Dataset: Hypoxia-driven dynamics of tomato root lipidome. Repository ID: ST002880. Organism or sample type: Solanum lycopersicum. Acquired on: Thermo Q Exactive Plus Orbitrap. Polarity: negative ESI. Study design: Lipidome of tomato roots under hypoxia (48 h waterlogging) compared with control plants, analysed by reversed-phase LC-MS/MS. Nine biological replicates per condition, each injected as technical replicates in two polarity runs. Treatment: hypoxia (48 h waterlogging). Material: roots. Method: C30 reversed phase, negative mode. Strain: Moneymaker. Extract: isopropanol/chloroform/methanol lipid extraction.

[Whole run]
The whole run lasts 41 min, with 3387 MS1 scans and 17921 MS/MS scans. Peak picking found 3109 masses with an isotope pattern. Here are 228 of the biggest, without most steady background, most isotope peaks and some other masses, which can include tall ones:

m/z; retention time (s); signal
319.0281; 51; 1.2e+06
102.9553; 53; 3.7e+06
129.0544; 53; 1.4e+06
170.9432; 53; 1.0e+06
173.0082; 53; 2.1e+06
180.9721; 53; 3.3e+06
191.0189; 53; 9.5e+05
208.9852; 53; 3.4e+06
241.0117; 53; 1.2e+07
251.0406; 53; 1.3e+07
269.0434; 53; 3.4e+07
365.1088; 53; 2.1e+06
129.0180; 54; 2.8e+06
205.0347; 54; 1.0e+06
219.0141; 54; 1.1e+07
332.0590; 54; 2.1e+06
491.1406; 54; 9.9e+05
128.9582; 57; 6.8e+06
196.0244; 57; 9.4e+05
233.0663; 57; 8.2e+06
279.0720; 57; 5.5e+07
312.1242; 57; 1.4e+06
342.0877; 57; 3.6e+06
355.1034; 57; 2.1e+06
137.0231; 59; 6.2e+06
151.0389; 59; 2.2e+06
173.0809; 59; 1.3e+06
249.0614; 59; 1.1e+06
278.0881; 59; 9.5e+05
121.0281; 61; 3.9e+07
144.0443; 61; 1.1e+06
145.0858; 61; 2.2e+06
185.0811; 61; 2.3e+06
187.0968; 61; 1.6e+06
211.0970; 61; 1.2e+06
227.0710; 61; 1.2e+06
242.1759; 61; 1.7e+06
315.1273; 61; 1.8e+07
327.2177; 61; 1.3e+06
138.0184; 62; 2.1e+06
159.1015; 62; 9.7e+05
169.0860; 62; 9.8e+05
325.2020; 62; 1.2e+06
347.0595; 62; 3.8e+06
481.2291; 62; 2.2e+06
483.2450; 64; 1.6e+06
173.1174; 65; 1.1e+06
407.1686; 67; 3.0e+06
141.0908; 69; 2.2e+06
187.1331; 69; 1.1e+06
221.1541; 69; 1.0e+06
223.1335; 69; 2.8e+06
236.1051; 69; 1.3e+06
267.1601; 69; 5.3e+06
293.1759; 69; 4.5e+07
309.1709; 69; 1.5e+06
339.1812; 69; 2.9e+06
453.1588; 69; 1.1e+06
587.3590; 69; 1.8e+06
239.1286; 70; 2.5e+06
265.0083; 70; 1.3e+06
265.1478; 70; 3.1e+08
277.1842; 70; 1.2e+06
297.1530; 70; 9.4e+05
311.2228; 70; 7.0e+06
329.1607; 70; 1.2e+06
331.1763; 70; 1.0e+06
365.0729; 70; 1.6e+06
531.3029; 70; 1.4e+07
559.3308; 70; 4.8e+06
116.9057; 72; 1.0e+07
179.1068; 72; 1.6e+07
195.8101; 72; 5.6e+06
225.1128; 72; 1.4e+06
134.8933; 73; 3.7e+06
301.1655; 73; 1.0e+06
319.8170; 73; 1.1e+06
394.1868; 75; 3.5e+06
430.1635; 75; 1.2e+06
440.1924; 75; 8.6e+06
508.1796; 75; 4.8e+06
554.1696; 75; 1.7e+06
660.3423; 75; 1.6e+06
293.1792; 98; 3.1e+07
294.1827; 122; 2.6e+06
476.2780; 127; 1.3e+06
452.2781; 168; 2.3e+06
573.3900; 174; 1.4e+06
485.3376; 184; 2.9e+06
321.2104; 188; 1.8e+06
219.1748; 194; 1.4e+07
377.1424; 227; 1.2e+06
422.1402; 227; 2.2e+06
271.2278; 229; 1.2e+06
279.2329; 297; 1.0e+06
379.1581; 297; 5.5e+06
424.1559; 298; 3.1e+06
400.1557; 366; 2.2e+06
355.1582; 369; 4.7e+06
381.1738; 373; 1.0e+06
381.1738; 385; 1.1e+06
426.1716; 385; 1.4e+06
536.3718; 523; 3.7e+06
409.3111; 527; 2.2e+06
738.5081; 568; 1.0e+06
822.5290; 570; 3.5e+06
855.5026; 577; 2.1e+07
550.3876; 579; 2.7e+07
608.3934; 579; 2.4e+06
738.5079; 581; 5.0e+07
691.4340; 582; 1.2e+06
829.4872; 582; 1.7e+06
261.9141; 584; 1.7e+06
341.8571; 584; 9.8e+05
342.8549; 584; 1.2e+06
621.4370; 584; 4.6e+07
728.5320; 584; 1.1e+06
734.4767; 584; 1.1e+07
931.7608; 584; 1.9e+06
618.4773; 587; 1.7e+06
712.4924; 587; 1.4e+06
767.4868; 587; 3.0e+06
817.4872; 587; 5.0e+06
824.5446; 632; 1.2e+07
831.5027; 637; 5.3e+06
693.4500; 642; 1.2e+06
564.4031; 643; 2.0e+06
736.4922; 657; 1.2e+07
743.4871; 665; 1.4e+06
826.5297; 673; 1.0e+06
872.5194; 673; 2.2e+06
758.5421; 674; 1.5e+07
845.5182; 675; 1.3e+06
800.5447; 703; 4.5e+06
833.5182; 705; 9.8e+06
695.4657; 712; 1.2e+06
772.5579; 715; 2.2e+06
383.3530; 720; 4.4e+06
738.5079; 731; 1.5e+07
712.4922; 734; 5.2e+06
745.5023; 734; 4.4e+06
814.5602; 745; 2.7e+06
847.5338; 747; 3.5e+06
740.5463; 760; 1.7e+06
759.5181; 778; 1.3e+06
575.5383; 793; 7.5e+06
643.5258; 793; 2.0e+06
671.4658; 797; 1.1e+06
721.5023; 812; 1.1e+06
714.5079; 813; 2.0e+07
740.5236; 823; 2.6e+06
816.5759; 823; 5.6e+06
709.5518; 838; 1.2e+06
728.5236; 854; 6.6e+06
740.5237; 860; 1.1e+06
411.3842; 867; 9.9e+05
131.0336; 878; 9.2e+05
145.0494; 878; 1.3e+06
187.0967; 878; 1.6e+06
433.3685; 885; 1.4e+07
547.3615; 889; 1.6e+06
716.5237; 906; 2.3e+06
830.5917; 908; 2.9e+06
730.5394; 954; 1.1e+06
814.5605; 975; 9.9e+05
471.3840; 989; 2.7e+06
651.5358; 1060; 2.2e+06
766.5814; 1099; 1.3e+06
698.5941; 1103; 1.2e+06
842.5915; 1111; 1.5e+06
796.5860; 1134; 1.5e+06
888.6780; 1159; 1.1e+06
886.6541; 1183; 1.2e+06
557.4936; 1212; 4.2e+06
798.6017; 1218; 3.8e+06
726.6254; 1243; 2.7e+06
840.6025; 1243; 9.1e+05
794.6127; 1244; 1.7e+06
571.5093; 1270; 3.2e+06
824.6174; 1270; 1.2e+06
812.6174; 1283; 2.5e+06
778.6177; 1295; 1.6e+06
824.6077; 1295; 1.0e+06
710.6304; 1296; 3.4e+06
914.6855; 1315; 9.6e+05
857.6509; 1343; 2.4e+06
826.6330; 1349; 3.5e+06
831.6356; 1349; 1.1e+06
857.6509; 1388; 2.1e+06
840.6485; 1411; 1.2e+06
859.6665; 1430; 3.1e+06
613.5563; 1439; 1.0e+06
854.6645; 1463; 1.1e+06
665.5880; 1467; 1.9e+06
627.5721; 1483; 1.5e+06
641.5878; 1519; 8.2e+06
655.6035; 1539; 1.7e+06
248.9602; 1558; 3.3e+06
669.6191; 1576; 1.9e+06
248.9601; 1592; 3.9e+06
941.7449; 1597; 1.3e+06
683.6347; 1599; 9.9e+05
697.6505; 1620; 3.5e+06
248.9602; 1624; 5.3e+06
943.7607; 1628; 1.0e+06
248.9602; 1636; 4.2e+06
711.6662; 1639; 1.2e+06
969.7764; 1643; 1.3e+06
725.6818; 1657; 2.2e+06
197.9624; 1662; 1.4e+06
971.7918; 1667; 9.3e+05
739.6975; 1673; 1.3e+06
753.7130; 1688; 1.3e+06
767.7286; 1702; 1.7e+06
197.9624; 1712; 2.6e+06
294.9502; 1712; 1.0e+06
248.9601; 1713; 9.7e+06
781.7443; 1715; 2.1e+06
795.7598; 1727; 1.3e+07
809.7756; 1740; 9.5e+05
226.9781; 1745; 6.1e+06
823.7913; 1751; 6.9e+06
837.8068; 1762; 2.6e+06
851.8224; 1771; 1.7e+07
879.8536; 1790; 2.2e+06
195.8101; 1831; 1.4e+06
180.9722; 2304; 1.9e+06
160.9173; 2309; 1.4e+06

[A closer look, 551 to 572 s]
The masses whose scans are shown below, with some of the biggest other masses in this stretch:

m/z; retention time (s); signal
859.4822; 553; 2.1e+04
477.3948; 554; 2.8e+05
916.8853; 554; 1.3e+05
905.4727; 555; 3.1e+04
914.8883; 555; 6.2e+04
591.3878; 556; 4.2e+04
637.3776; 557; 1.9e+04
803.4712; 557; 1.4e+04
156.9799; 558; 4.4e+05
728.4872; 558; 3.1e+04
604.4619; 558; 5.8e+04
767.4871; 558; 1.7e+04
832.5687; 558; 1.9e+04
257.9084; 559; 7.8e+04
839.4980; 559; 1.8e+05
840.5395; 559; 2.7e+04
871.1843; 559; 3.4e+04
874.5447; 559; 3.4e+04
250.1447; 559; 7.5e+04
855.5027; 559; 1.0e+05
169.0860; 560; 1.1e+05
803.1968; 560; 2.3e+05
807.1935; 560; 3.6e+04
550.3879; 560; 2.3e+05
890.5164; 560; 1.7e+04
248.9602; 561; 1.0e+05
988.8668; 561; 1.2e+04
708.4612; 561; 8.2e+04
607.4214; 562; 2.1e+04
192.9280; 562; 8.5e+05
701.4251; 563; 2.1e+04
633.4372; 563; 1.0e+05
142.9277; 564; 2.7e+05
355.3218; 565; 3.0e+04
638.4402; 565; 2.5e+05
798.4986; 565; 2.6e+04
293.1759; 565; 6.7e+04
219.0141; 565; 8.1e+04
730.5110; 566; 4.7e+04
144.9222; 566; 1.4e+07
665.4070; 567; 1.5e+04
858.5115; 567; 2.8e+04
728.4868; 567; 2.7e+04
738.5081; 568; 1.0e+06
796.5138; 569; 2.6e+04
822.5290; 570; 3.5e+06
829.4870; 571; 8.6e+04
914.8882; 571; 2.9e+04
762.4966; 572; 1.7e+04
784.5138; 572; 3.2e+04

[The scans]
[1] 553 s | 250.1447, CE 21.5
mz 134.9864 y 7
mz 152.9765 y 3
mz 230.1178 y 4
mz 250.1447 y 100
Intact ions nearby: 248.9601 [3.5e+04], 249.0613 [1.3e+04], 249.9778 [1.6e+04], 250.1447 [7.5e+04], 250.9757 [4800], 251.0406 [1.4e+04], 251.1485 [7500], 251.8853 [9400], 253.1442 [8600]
Likely inorganic or metal-containing ion. This scan alone may not settle the call. Estimated probability 0.78.

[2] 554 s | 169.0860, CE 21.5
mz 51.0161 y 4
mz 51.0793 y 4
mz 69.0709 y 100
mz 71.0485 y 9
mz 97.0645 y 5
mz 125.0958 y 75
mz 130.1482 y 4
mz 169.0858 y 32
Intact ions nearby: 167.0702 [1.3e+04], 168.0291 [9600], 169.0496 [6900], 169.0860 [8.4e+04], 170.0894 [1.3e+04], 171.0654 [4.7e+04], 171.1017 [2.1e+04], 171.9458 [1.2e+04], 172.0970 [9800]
Neutral losses: CO2 to 125.0958. No confident formula. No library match.

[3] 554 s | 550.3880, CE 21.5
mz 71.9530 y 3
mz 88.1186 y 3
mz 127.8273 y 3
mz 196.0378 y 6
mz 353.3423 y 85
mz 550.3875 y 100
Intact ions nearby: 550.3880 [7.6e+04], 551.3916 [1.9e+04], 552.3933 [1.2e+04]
lysophosphatidylethanolamine; LPE 23:0; C28H58NO7P; [M-H]-. The spectrum gives chain length, not branching or attachment site.
Assigned peaks: 550.3875: precursor | 353.3423: C23H45O2- | 196.0378: C5H11NO5P-

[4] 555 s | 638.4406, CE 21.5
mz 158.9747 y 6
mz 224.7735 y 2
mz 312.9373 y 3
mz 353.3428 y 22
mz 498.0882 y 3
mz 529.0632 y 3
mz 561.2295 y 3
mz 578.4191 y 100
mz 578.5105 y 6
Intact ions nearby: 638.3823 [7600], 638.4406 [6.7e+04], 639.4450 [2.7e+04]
[M+HCOO]- of LPC 23:0, C31H64NO7P (rule-based lipid annotation).
Assigned peaks: 578.4191: C30H61NO7P- loss of C2H4O2 | 353.3428: C23H45O2-

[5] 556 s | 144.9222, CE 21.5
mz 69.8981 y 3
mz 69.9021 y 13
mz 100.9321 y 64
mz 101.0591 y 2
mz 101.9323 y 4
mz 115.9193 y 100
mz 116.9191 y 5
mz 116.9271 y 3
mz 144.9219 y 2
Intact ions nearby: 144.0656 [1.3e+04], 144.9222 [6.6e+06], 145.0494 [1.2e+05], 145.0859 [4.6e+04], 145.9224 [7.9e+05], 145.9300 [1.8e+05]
Likely inorganic or metal-containing ion. Estimated probability 0.80.

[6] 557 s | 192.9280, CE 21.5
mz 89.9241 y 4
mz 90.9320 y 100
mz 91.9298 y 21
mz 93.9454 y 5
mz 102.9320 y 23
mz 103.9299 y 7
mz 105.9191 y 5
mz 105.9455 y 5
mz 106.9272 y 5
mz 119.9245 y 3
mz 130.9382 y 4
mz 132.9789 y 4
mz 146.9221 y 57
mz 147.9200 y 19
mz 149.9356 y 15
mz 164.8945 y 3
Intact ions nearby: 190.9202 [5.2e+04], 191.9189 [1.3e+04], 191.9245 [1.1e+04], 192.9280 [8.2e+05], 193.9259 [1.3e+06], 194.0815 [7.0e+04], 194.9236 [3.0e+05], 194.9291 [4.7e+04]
Likely inorganic or metal-containing ion. Estimated probability 0.80.

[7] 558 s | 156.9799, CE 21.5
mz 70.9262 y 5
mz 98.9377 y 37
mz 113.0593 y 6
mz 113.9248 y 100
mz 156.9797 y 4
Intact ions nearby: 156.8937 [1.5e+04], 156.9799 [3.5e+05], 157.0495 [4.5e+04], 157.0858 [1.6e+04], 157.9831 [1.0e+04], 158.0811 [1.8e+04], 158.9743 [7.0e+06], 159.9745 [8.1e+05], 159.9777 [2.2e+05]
Likely inorganic or metal-containing ion. Estimated probability 0.80.

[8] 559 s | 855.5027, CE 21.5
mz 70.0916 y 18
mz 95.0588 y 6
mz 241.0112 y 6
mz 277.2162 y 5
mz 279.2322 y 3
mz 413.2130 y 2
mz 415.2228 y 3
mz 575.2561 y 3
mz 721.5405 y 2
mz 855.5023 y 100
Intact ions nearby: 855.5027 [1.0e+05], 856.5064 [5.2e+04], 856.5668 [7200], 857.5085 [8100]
phosphatidylinositol; PI 18:2_18:3; C45H77O13P; [M-H]-.
Assigned peaks: 855.5023: precursor | 413.2130: C28H29O3- | 279.2322: C18H31O2- | 277.2162: C18H29O2- | 241.0112: C6H10O8P-

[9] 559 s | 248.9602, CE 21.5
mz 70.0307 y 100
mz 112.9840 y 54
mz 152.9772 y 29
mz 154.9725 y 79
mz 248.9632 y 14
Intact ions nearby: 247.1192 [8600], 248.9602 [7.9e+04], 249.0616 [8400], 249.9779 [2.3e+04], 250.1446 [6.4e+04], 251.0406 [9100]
Likely inorganic or metal-containing ion. Estimated probability 0.80.

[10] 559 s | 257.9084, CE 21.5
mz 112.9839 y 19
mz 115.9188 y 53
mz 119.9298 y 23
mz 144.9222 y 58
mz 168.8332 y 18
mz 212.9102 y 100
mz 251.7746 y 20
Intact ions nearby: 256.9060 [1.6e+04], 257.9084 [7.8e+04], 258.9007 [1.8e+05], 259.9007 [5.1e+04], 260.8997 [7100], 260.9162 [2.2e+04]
Likely inorganic or metal-containing ion. Estimated probability 0.80.

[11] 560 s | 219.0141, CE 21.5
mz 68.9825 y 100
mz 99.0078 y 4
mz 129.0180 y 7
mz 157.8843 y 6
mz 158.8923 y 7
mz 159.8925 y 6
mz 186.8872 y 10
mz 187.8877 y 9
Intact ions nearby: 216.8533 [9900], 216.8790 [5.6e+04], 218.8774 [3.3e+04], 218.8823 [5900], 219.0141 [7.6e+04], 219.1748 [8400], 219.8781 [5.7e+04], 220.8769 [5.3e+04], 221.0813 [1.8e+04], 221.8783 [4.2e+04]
Likely inorganic or metal-containing ion. This scan alone may not settle the call. Estimated probability 0.78.

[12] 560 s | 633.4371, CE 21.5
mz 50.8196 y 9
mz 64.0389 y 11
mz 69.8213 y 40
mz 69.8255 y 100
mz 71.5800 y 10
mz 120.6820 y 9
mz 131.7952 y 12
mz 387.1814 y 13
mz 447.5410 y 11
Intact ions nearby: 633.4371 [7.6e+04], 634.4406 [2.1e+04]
Tentative composition C37H61O8-. This scan alone may not settle the call. Much of the strong signal is not assigned to this ion.

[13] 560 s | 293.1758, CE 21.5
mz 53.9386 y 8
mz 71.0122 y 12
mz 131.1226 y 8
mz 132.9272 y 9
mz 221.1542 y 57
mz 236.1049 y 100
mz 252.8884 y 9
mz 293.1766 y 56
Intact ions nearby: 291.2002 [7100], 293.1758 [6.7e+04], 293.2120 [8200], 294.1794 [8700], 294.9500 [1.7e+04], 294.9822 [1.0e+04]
Likely formula C17H26O4 ([M-H]-, ion C17H25O4-). Estimated probability 0.97.
Chance of each structure for C17H26O4 [M-H]-: CC(C)(C)C1=CC(O)(CCC(=O)O)C=C(C(C)(C)C)C1=O (0.36) | CCOC(=O)C1=CC(O)(C(C)(C)C)C(=O)C(C(C)(C)C)=C1 (0.04) | (3,5-ditert-butyl-4-hydroxyphenyl) 3-hydroxypropanoate, CC(C)(C)c1cc(OC(=O)CCO)cc(C(C)(C)C)c1O (0.04) | not listed (0.56)
Assigned peaks: 293.1766: precursor | 236.1049: C13H16O4-• | 221.1542: C14H21O2- loss of C3H4O2

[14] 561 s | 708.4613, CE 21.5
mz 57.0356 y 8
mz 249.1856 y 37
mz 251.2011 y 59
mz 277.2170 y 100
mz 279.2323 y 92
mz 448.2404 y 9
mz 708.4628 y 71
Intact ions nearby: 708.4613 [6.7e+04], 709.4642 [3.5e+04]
Likely formula C39H68NO8P ([M-H]-, ion C39H67NO8P-). Estimated probability 1.00.
Assigned peaks: 708.4628: precursor | 279.2323: C18H31O2- | 277.2170: C18H29O2- | 251.2011: C16H27O2- | 249.1856: C16H25O2-

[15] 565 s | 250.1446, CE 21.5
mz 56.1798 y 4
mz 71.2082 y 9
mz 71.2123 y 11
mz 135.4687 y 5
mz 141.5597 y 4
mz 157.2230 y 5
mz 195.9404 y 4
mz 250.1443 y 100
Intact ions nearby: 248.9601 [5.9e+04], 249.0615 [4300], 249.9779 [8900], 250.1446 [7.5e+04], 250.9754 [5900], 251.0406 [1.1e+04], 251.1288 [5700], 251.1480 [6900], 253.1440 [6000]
Likely inorganic or metal-containing ion. This scan alone may not settle the call. Estimated probability 0.78.

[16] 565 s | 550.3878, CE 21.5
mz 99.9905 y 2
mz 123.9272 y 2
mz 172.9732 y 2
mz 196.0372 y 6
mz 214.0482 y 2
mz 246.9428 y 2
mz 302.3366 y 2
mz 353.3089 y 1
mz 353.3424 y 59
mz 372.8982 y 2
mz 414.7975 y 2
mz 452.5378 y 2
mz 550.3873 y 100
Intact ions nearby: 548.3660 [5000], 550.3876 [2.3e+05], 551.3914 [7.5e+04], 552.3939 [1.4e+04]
LPE 23:0, C28H58NO7P, [M-H]-; lysophosphatidylethanolamine by its class-specific fragments.
Assigned peaks: 550.3873: precursor | 353.3424: C23H45O2- | 196.0372: C5H11NO5P-

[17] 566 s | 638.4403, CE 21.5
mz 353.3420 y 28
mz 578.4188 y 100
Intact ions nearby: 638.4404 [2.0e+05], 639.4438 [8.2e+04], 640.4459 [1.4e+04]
Level 3: LPC 23:0 | C31H64NO7P | [M+HCOO]-.
Assigned peaks: 578.4188: C30H61NO7P- loss of C2H4O2 | 353.3420: C23H45O2-

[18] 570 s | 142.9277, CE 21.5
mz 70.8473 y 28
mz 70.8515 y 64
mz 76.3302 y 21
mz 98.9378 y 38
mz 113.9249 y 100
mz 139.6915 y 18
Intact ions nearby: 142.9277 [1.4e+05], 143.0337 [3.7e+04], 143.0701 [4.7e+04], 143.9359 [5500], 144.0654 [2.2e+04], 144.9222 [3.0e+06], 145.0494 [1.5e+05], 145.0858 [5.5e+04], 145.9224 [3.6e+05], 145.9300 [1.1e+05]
Likely inorganic or metal-containing ion. This scan alone may not settle the call. Estimated probability 0.78.

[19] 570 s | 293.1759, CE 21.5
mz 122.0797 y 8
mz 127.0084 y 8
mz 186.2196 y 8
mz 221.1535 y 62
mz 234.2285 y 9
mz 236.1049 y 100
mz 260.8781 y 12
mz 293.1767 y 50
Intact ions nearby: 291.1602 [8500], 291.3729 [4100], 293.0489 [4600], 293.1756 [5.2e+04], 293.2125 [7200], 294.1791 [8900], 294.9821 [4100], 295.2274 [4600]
Likely formula C17H26O4 ([M-H]-, ion C17H25O4-). Estimated probability 0.97.
Chance of each structure for C17H26O4 [M-H]-: CC(C)(C)C1=CC(O)(CCC(=O)O)C=C(C(C)(C)C)C1=O (0.36) | CCOC(=O)C1=CC(O)(C(C)(C)C)C(=O)C(C(C)(C)C)=C1 (0.04) | (3,5-ditert-butyl-4-hydroxyphenyl) 3-hydroxypropanoate, CC(C)(C)c1cc(OC(=O)CCO)cc(C(C)(C)C)c1O (0.04) | not listed (0.56)
Assigned peaks: 293.1767: precursor | 236.1049: C13H16O4-• | 221.1535: C14H21O2- loss of C3H4O2

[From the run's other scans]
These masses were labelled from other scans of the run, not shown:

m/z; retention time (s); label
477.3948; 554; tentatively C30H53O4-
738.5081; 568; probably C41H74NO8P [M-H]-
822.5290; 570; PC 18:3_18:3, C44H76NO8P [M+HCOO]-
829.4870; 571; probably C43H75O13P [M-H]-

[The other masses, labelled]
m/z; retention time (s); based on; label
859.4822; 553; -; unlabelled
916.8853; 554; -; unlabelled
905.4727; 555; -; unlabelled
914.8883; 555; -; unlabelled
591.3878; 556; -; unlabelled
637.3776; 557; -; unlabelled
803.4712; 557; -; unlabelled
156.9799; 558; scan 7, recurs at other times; probably an inorganic or metal-containing ion (perhaps background, or a peak's tail)
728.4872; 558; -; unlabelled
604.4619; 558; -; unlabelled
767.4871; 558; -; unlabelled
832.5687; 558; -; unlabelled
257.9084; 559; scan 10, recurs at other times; probably an inorganic or metal-containing ion (perhaps background, or a peak's tail)
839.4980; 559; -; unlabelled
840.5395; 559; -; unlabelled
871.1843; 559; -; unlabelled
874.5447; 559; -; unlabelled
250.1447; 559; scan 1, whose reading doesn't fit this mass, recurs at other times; unlabelled (perhaps background, or a peak's tail)
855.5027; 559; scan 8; PI 18:2_18:3, C45H77O13P [M-H]-
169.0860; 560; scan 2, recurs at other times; unlabelled (perhaps background, or a peak's tail)
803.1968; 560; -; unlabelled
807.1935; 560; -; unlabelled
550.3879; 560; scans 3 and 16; LPE 23:0, C28H58NO7P [M-H]-
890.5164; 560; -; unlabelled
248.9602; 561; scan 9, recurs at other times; probably an inorganic or metal-containing ion (perhaps background, or a peak's tail)
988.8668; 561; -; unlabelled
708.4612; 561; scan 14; probably C39H68NO8P [M-H]-
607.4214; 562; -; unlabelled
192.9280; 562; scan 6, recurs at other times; probably an inorganic or metal-containing ion (perhaps background, or a peak's tail)
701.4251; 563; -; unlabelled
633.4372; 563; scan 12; tentatively C37H61O8- (the spectrum may be mixed)
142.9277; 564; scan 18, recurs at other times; probably an inorganic or metal-containing ion (perhaps background, or a peak's tail)
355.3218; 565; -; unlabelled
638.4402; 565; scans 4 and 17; LPC 23:0, C31H64NO7P [M+HCOO]-
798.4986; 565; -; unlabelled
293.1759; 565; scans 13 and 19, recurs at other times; probably C17H26O4 [M-H]- (perhaps background, or a peak's tail)
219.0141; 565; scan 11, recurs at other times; probably an inorganic or metal-containing ion (perhaps background, or a peak's tail)
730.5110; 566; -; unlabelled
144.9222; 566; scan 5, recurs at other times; probably an inorganic or metal-containing ion (perhaps background, or a peak's tail)
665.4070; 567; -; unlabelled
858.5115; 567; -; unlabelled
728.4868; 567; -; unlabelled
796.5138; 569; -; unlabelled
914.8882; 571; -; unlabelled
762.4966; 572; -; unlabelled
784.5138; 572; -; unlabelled